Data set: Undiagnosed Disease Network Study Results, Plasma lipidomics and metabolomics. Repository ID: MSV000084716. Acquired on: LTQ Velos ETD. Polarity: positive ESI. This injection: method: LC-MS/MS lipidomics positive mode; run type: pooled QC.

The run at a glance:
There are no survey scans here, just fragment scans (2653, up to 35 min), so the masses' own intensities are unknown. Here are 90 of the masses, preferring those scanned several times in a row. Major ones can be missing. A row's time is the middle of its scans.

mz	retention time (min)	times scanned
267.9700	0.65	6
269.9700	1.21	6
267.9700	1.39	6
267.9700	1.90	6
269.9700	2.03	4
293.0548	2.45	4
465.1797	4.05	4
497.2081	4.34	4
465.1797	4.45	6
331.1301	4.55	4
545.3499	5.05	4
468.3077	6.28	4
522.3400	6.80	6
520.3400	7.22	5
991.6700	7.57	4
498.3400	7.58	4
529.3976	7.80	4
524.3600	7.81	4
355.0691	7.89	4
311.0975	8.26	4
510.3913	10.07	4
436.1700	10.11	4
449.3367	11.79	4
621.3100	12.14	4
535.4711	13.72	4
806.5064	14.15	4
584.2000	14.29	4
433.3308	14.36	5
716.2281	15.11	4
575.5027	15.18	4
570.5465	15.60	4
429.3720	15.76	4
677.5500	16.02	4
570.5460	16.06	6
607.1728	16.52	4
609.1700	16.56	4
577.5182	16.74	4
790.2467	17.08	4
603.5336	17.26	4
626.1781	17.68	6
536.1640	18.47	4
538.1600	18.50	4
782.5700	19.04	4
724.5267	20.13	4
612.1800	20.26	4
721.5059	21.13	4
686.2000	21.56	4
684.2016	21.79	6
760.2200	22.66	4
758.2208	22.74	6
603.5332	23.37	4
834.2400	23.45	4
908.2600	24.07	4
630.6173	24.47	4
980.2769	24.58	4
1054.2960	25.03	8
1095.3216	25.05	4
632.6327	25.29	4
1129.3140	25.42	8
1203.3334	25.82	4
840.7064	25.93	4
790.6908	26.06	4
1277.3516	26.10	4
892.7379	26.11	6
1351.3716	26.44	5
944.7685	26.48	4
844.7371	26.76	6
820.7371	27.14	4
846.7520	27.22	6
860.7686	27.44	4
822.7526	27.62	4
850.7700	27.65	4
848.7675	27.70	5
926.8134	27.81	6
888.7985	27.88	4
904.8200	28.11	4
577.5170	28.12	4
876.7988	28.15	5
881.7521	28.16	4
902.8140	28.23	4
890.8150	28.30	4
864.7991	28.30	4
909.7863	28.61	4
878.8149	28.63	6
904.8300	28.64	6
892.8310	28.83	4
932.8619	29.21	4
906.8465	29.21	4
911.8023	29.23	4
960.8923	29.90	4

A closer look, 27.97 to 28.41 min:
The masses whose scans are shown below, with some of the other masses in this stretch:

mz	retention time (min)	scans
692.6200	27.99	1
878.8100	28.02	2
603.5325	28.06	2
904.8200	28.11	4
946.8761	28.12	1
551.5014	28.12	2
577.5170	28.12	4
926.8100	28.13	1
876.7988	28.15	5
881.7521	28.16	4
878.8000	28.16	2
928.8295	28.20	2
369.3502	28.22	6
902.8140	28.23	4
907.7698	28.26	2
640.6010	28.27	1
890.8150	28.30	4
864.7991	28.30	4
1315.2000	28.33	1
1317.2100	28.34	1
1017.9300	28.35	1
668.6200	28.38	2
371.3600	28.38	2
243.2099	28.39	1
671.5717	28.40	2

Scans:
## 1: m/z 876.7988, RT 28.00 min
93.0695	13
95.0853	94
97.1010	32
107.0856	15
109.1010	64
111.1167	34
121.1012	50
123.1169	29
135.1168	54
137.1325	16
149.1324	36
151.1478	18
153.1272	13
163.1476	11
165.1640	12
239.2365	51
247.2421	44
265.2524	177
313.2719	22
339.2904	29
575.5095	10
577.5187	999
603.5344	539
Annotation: Level 3: TG 52:2 | C55H102O6 | [M+NH4]+.
Assigned peaks:
603.5344 C39H71O4+
577.5187 C37H69O4+
265.2524 C18H33O+
247.2421 C18H31+
239.2365 C16H31O+
135.1168 C10H15+
121.1012 C9H13+
109.1010 C8H13+
95.0853 C7H11+

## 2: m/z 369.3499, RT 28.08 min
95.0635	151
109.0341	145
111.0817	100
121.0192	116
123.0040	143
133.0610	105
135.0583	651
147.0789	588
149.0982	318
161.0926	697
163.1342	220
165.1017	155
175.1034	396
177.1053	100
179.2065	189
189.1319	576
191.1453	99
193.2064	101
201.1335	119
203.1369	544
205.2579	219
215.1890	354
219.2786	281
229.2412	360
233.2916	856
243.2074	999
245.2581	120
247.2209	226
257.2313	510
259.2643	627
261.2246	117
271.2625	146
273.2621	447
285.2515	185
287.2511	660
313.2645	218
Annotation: Ion formula probably C27H45+. This scan alone may not settle the call. Much of the strong signal is not assigned to this ion.

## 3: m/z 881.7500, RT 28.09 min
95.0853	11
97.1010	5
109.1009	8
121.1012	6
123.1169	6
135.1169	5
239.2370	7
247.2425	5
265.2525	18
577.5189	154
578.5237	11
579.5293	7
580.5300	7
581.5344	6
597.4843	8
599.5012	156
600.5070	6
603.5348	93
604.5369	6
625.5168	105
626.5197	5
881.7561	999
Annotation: Appears at about the same time as scan 1, and together they fit one molecule, C55H102O6, as [M+NH4]+ there and [M+Na]+ here. That would make the ion C55H102NaO6+.
Assigned peaks:
881.7561 C55H102NaO6+ (precursor)
625.5168 C39H70NaO4+
603.5348 C39H71O4+
597.4843 C37H66NaO4+
579.5293 C35H72NaO4+
265.2525 C18H33O+
239.2370 C16H31O+
123.1169 C9H15+
121.1012 C9H13+
109.1009 C8H13+
95.0853 C7H11+

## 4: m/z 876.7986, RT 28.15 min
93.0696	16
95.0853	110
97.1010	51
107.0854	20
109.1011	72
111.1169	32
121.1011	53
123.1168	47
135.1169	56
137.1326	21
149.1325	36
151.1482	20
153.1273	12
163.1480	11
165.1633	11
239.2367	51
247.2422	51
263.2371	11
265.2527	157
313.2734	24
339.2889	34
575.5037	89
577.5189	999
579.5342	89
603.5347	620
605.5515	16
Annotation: Level 3: TG 52:2 | C55H102O6 | [M+NH4]+.
Assigned peaks:
603.5347 C39H71O4+
579.5342 C37H71O4+
577.5189 C37H69O4+
575.5037 C37H67O4+
265.2527 C18H33O+
247.2422 C18H31+
239.2367 C16H31O+
135.1169 C10H15+
123.1168 C9H15+
121.1011 C9H13+
109.1011 C8H13+
97.1010 C7H13+
95.0853 C7H11+

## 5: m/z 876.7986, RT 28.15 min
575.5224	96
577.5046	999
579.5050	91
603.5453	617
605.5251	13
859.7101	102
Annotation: Ion formula probably C55H106NO6+. Likely class: Glycerolipids.
Assigned peaks:
577.5046 C36H67NO4+•
575.5224 C34H71O6+

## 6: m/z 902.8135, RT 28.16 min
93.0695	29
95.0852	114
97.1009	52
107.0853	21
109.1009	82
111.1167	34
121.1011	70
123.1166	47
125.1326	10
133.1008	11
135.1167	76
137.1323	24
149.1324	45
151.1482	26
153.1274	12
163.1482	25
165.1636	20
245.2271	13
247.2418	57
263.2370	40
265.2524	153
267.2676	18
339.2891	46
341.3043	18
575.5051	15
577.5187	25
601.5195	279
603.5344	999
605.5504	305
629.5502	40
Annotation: triacylglycerol; TG 54:3; C57H104O6; [M+NH4]+.
Assigned peaks:
605.5504 C39H73O4+
603.5344 C39H71O4+
601.5195 C39H69O4+
339.2891 C21H39O3+
265.2524 C18H33O+
263.2370 C18H31O+
247.2418 C18H31+
149.1324 C11H17+
135.1167 C10H15+
123.1166 C9H15+
121.1011 C9H13+
109.1009 C8H13+
97.1009 C7H13+
95.0852 C7H11+

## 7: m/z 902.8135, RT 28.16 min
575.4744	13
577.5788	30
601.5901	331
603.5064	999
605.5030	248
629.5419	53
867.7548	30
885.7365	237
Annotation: Ion formula probably C57H108NO6+. Much of the strong signal is not assigned to this ion.

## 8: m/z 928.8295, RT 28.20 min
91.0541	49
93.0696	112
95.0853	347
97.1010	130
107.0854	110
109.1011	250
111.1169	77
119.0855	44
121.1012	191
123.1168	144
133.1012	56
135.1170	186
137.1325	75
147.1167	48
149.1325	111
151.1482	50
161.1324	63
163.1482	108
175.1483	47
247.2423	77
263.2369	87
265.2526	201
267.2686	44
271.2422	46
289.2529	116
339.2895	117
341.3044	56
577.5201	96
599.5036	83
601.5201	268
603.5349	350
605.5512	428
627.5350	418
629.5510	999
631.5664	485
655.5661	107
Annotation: Level 3: TG 56:4 | C59H106O6 | [M+NH4]+.
Assigned peaks:
655.5661 C43H75O4+
631.5664 C41H75O4+
629.5510 C41H73O4+
627.5350 C41H71O4+
605.5512 C39H73O4+
603.5349 C39H71O4+
601.5201 C39H69O4+
599.5036 C39H67O4+
577.5201 C37H69O4+
341.3044 C21H41O3+
339.2895 C21H39O3+
289.2529 C20H33O+
271.2422 C20H31+
267.2686 C18H35O+
265.2526 C18H33O+
263.2369 C18H31O+
247.2423 C18H31+
175.1483 C13H19+
163.1482 C12H19+
161.1324 C12H17+
151.1482 C11H19+
149.1325 C11H17+
147.1167 C11H15+
137.1325 C10H17+
135.1170 C10H15+
133.1012 C10H13+
123.1168 C9H15+
121.1012 C9H13+
119.0855 C9H11+
111.1169 C8H15+
109.1011 C8H13+
107.0854 C8H11+
97.1010 C7H13+
95.0853 C7H11+
93.0696 C7H9+
91.0541 C7H7+

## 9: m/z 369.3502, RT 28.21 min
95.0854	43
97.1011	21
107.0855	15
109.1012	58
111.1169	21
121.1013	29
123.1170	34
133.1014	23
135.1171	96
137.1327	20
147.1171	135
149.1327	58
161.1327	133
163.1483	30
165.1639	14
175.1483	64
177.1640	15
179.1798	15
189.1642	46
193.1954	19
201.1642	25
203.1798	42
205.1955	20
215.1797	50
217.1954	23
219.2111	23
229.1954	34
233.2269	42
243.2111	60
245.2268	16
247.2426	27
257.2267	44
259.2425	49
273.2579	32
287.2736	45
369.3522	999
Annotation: Composition C27H45+; not identified further. Likely class: Steroids and steroid derivatives.
Assigned peaks:
369.3522 C27H45+ (precursor)
287.2736 C21H35+ loss of C6H10
273.2579 C20H33+ loss of C7H12
259.2425 C19H31+ loss of C8H14
257.2267 C19H29+ loss of C8H16
247.2426 C18H31+ loss of C9H14
245.2268 C18H29+ loss of C9H16
243.2111 C18H27+ loss of C9H18
233.2269 C17H29+ loss of C10H16
229.1954 C17H25+ loss of C10H20
219.2111 C16H27+ loss of C11H18
217.1954 C16H25+ loss of C11H20
215.1797 C16H23+ loss of C11H22
205.1955 C15H25+ loss of C12H20
203.1798 C15H23+ loss of C12H22
201.1642 C15H21+ loss of C12H24
193.1954 C14H25+ loss of C13H20
189.1642 C14H21+ loss of C13H24
179.1798 C13H23+ loss of C14H22
177.1640 C13H21+ loss of C14H24
175.1483 C13H19+ loss of C14H26
165.1639 C12H21+
163.1483 C12H19+
161.1327 C12H17+
149.1327 C11H17+
147.1171 C11H15+
137.1327 C10H17+
135.1171 C10H15+
133.1014 C10H13+
123.1170 C9H15+
121.1013 C9H13+
111.1169 C8H15+
109.1012 C8H13+
107.0855 C8H11+
97.1011 C7H13+
95.0854 C7H11+

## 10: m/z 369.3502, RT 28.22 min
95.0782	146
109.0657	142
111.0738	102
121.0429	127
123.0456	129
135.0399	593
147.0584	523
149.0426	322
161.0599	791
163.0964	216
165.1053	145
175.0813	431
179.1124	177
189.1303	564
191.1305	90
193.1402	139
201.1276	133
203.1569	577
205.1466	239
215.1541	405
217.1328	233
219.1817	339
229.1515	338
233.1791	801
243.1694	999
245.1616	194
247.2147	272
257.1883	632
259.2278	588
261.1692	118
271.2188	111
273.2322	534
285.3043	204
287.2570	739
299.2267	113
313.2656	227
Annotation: Composition C27H45+; not identified further. This scan alone may not settle the call. Much of the strong signal is not assigned to this ion.

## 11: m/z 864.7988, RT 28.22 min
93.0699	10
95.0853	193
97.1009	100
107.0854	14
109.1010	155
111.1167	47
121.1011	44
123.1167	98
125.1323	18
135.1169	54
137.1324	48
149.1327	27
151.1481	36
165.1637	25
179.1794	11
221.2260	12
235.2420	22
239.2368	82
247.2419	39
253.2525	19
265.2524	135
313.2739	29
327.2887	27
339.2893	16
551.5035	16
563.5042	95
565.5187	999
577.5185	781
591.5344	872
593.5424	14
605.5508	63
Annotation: triacylglycerol; TG 51:1; C54H102O6; [M+NH4]+.
Assigned peaks:
605.5508 C39H73O4+
591.5344 C38H71O4+
577.5185 C37H69O4+
565.5187 C36H69O4+
563.5042 C36H67O4+
265.2524 C18H33O+
239.2368 C16H31O+
137.1324 C10H17+
135.1169 C10H15+
123.1167 C9H15+
121.1011 C9H13+
111.1167 C8H15+
109.1010 C8H13+
97.1009 C7H13+
95.0853 C7H11+

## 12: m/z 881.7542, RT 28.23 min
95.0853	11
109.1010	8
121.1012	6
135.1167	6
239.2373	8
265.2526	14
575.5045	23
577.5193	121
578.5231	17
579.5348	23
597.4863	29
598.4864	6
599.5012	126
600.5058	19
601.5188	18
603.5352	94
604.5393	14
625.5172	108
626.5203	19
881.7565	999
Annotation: This mass peaks at the same time as that of scan 1, and together they fit one molecule, C55H102O6, as [M+NH4]+ there and [M+Na]+ here. That would make the ion C55H102NaO6+.
Assigned peaks:
881.7565 C55H102NaO6+ (precursor)
625.5172 C39H70NaO4+
603.5352 C39H71O4+
597.4863 C37H66NaO4+
579.5348 C37H71O4+
577.5193 C37H69O4+
575.5045 C37H67O4+
265.2526 C18H33O+
239.2373 C16H31O+
135.1167 C10H15+
121.1012 C9H13+
109.1010 C8H13+
95.0853 C7H11+

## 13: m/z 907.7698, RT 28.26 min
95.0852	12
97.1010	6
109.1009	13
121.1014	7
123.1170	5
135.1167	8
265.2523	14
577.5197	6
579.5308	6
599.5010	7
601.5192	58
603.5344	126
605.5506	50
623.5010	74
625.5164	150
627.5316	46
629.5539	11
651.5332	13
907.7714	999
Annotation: Elutes with scan 6, and together they fit one molecule, C57H104O6, as [M+NH4]+ there and [M+Na]+ here. So this ion is probably C57H104NaO6+.
Assigned peaks:
907.7714 C57H104NaO6+ (precursor)
651.5332 C41H72NaO4+
623.5010 C39H68NaO4+
605.5506 C39H73O4+
601.5192 C39H69O4+
265.2523 C18H33O+
135.1167 C10H15+
121.1014 C9H13+
109.1009 C8H13+
97.1010 C7H13+
95.0852 C7H11+

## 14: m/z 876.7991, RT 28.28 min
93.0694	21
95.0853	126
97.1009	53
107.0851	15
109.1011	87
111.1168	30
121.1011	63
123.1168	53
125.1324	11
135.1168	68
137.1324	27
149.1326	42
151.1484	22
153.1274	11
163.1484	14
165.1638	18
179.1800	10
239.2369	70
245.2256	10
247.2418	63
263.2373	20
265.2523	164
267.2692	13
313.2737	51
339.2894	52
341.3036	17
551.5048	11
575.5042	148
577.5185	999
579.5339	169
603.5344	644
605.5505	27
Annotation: [M+NH4]+ of TG 52:2, C55H102O6 (rule-based lipid annotation).
Assigned peaks:
603.5344 C39H71O4+
579.5339 C37H71O4+
577.5185 C37H69O4+
575.5042 C37H67O4+
339.2894 C21H39O3+
313.2737 C19H37O3+
265.2523 C18H33O+
247.2418 C18H31+
239.2369 C16H31O+
149.1326 C11H17+
135.1168 C10H15+
123.1168 C9H15+
121.1011 C9H13+
109.1011 C8H13+
97.1009 C7H13+
95.0853 C7H11+

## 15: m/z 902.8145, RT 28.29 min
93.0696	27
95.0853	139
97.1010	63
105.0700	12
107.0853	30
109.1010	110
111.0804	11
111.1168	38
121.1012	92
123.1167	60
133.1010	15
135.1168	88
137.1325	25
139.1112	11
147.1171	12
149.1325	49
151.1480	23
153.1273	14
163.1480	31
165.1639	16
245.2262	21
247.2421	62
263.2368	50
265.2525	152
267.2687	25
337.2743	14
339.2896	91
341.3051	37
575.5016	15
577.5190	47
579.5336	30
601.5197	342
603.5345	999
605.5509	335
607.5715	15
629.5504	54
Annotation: Lipid: TG 54:3 (C57H104O6, [M+NH4]+).
Assigned peaks:
629.5504 C41H73O4+
605.5509 C39H73O4+
603.5345 C39H71O4+
601.5197 C39H69O4+
577.5190 C37H69O4+
339.2896 C21H39O3+
265.2525 C18H33O+
263.2368 C18H31O+
247.2421 C18H31+
149.1325 C11H17+
135.1168 C10H15+
123.1167 C9H15+
121.1012 C9H13+
109.1010 C8H13+
97.1010 C7H13+
95.0853 C7H11+

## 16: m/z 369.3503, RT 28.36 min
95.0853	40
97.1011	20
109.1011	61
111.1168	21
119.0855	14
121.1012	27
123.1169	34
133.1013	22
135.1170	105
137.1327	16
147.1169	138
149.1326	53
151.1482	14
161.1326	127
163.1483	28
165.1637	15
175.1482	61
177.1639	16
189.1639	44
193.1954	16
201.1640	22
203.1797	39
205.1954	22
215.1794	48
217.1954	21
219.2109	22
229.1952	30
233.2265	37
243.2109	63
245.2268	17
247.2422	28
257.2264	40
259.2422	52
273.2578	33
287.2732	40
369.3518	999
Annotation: Composition C27H45+; not identified further.
Assigned peaks:
369.3518 C27H45+ (precursor)
287.2732 C21H35+ loss of C6H10
273.2578 C20H33+ loss of C7H12
259.2422 C19H31+ loss of C8H14
257.2264 C19H29+ loss of C8H16
247.2422 C18H31+ loss of C9H14
245.2268 C18H29+ loss of C9H16
243.2109 C18H27+ loss of C9H18
233.2265 C17H29+ loss of C10H16
229.1952 C17H25+ loss of C10H20
219.2109 C16H27+ loss of C11H18
217.1954 C16H25+ loss of C11H20
215.1794 C16H23+ loss of C11H22
205.1954 C15H25+ loss of C12H20
203.1797 C15H23+ loss of C12H22
201.1640 C15H21+ loss of C12H24
193.1954 C14H25+ loss of C13H20
189.1639 C14H21+ loss of C13H24
177.1639 C13H21+ loss of C14H24
175.1482 C13H19+ loss of C14H26
165.1637 C12H21+
163.1483 C12H19+
161.1326 C12H17+
151.1482 C11H19+
149.1326 C11H17+
147.1169 C11H15+
137.1327 C10H17+
135.1170 C10H15+
133.1013 C10H13+
123.1169 C9H15+
121.1012 C9H13+
119.0855 C9H11+
111.1168 C8H15+
109.1011 C8H13+
97.1011 C7H13+
95.0853 C7H11+

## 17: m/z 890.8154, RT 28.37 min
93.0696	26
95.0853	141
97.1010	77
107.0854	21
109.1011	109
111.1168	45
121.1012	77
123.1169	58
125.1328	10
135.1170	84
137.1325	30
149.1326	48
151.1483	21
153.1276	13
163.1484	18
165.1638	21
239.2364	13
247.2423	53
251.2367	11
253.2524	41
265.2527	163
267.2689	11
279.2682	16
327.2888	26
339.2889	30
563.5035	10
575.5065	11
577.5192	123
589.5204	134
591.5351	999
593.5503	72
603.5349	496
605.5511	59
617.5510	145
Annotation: Level 3: TG 53:2 | C56H104O6 | [M+NH4]+.
Assigned peaks:
617.5510 C40H73O4+
605.5511 C39H73O4+
603.5349 C39H71O4+
593.5503 C38H73O4+
591.5351 C38H71O4+
589.5204 C38H69O4+
577.5192 C37H69O4+
265.2527 C18H33O+
253.2524 C17H33O+
247.2423 C18H31+
149.1326 C11H17+
135.1170 C10H15+
123.1169 C9H15+
121.1012 C9H13+
111.1168 C8H15+
109.1011 C8H13+
97.1010 C7H13+
95.0853 C7H11+

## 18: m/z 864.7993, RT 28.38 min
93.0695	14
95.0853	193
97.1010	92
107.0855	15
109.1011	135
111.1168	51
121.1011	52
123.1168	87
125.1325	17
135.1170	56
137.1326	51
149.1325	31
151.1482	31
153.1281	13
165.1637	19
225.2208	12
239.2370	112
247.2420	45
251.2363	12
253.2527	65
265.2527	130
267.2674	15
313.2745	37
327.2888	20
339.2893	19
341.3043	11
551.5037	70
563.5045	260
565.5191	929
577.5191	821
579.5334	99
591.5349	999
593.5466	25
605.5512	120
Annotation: Lipid: TG 51:1 (C54H102O6, [M+NH4]+).
Assigned peaks:
605.5512 C39H73O4+
591.5349 C38H71O4+
579.5334 C37H71O4+
577.5191 C37H69O4+
565.5191 C36H69O4+
563.5045 C36H67O4+
551.5037 C35H67O4+
265.2527 C18H33O+
253.2527 C17H33O+
247.2420 C18H31+
239.2370 C16H31O+
137.1326 C10H17+
135.1170 C10H15+
123.1168 C9H15+
121.1011 C9H13+
111.1168 C8H15+
109.1011 C8H13+
97.1010 C7H13+
95.0853 C7H11+

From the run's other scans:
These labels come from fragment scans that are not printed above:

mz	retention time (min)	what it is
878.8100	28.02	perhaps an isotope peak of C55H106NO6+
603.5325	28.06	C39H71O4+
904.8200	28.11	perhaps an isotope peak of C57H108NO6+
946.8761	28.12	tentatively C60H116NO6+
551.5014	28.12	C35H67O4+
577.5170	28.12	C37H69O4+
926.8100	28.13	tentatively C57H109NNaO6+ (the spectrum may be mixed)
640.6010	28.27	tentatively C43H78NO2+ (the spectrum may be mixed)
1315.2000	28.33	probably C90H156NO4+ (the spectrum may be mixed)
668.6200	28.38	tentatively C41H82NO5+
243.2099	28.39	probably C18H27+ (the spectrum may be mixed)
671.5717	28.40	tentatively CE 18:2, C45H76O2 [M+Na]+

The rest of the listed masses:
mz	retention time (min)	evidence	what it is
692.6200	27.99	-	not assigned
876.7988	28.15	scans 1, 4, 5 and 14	TG 52:2, C55H102O6 [M+NH4]+
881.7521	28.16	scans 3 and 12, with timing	probably [M+Na]+ of the molecule that gives 876.7988 (TG 52:2)
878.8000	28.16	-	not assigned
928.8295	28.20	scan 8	TG 56:4, C59H106O6 [M+NH4]+
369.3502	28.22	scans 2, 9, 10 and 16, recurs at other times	tentatively C27H45+ (the spectrum may be mixed) (perhaps background, or a peak's tail)
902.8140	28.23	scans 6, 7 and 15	TG 54:3, C57H104O6 [M+NH4]+
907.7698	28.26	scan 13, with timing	probably [M+Na]+ of the molecule that gives 902.8140 (TG 54:3)
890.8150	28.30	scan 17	TG 53:2, C56H104O6 [M+NH4]+
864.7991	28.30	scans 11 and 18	TG 51:1, C54H102O6 [M+NH4]+
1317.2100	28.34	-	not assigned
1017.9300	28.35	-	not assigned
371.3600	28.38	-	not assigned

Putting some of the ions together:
- At 28.15 min, 2 masses probably come from one molecule, TG 52:2 (C55H102O6): 876.7988 [M+NH4]+ and 881.7521 [M+Na]+.
- At 28.23 min, 2 masses probably come from one molecule, TG 54:3 (C57H104O6): 902.8140 [M+NH4]+ and 907.7698 [M+Na]+.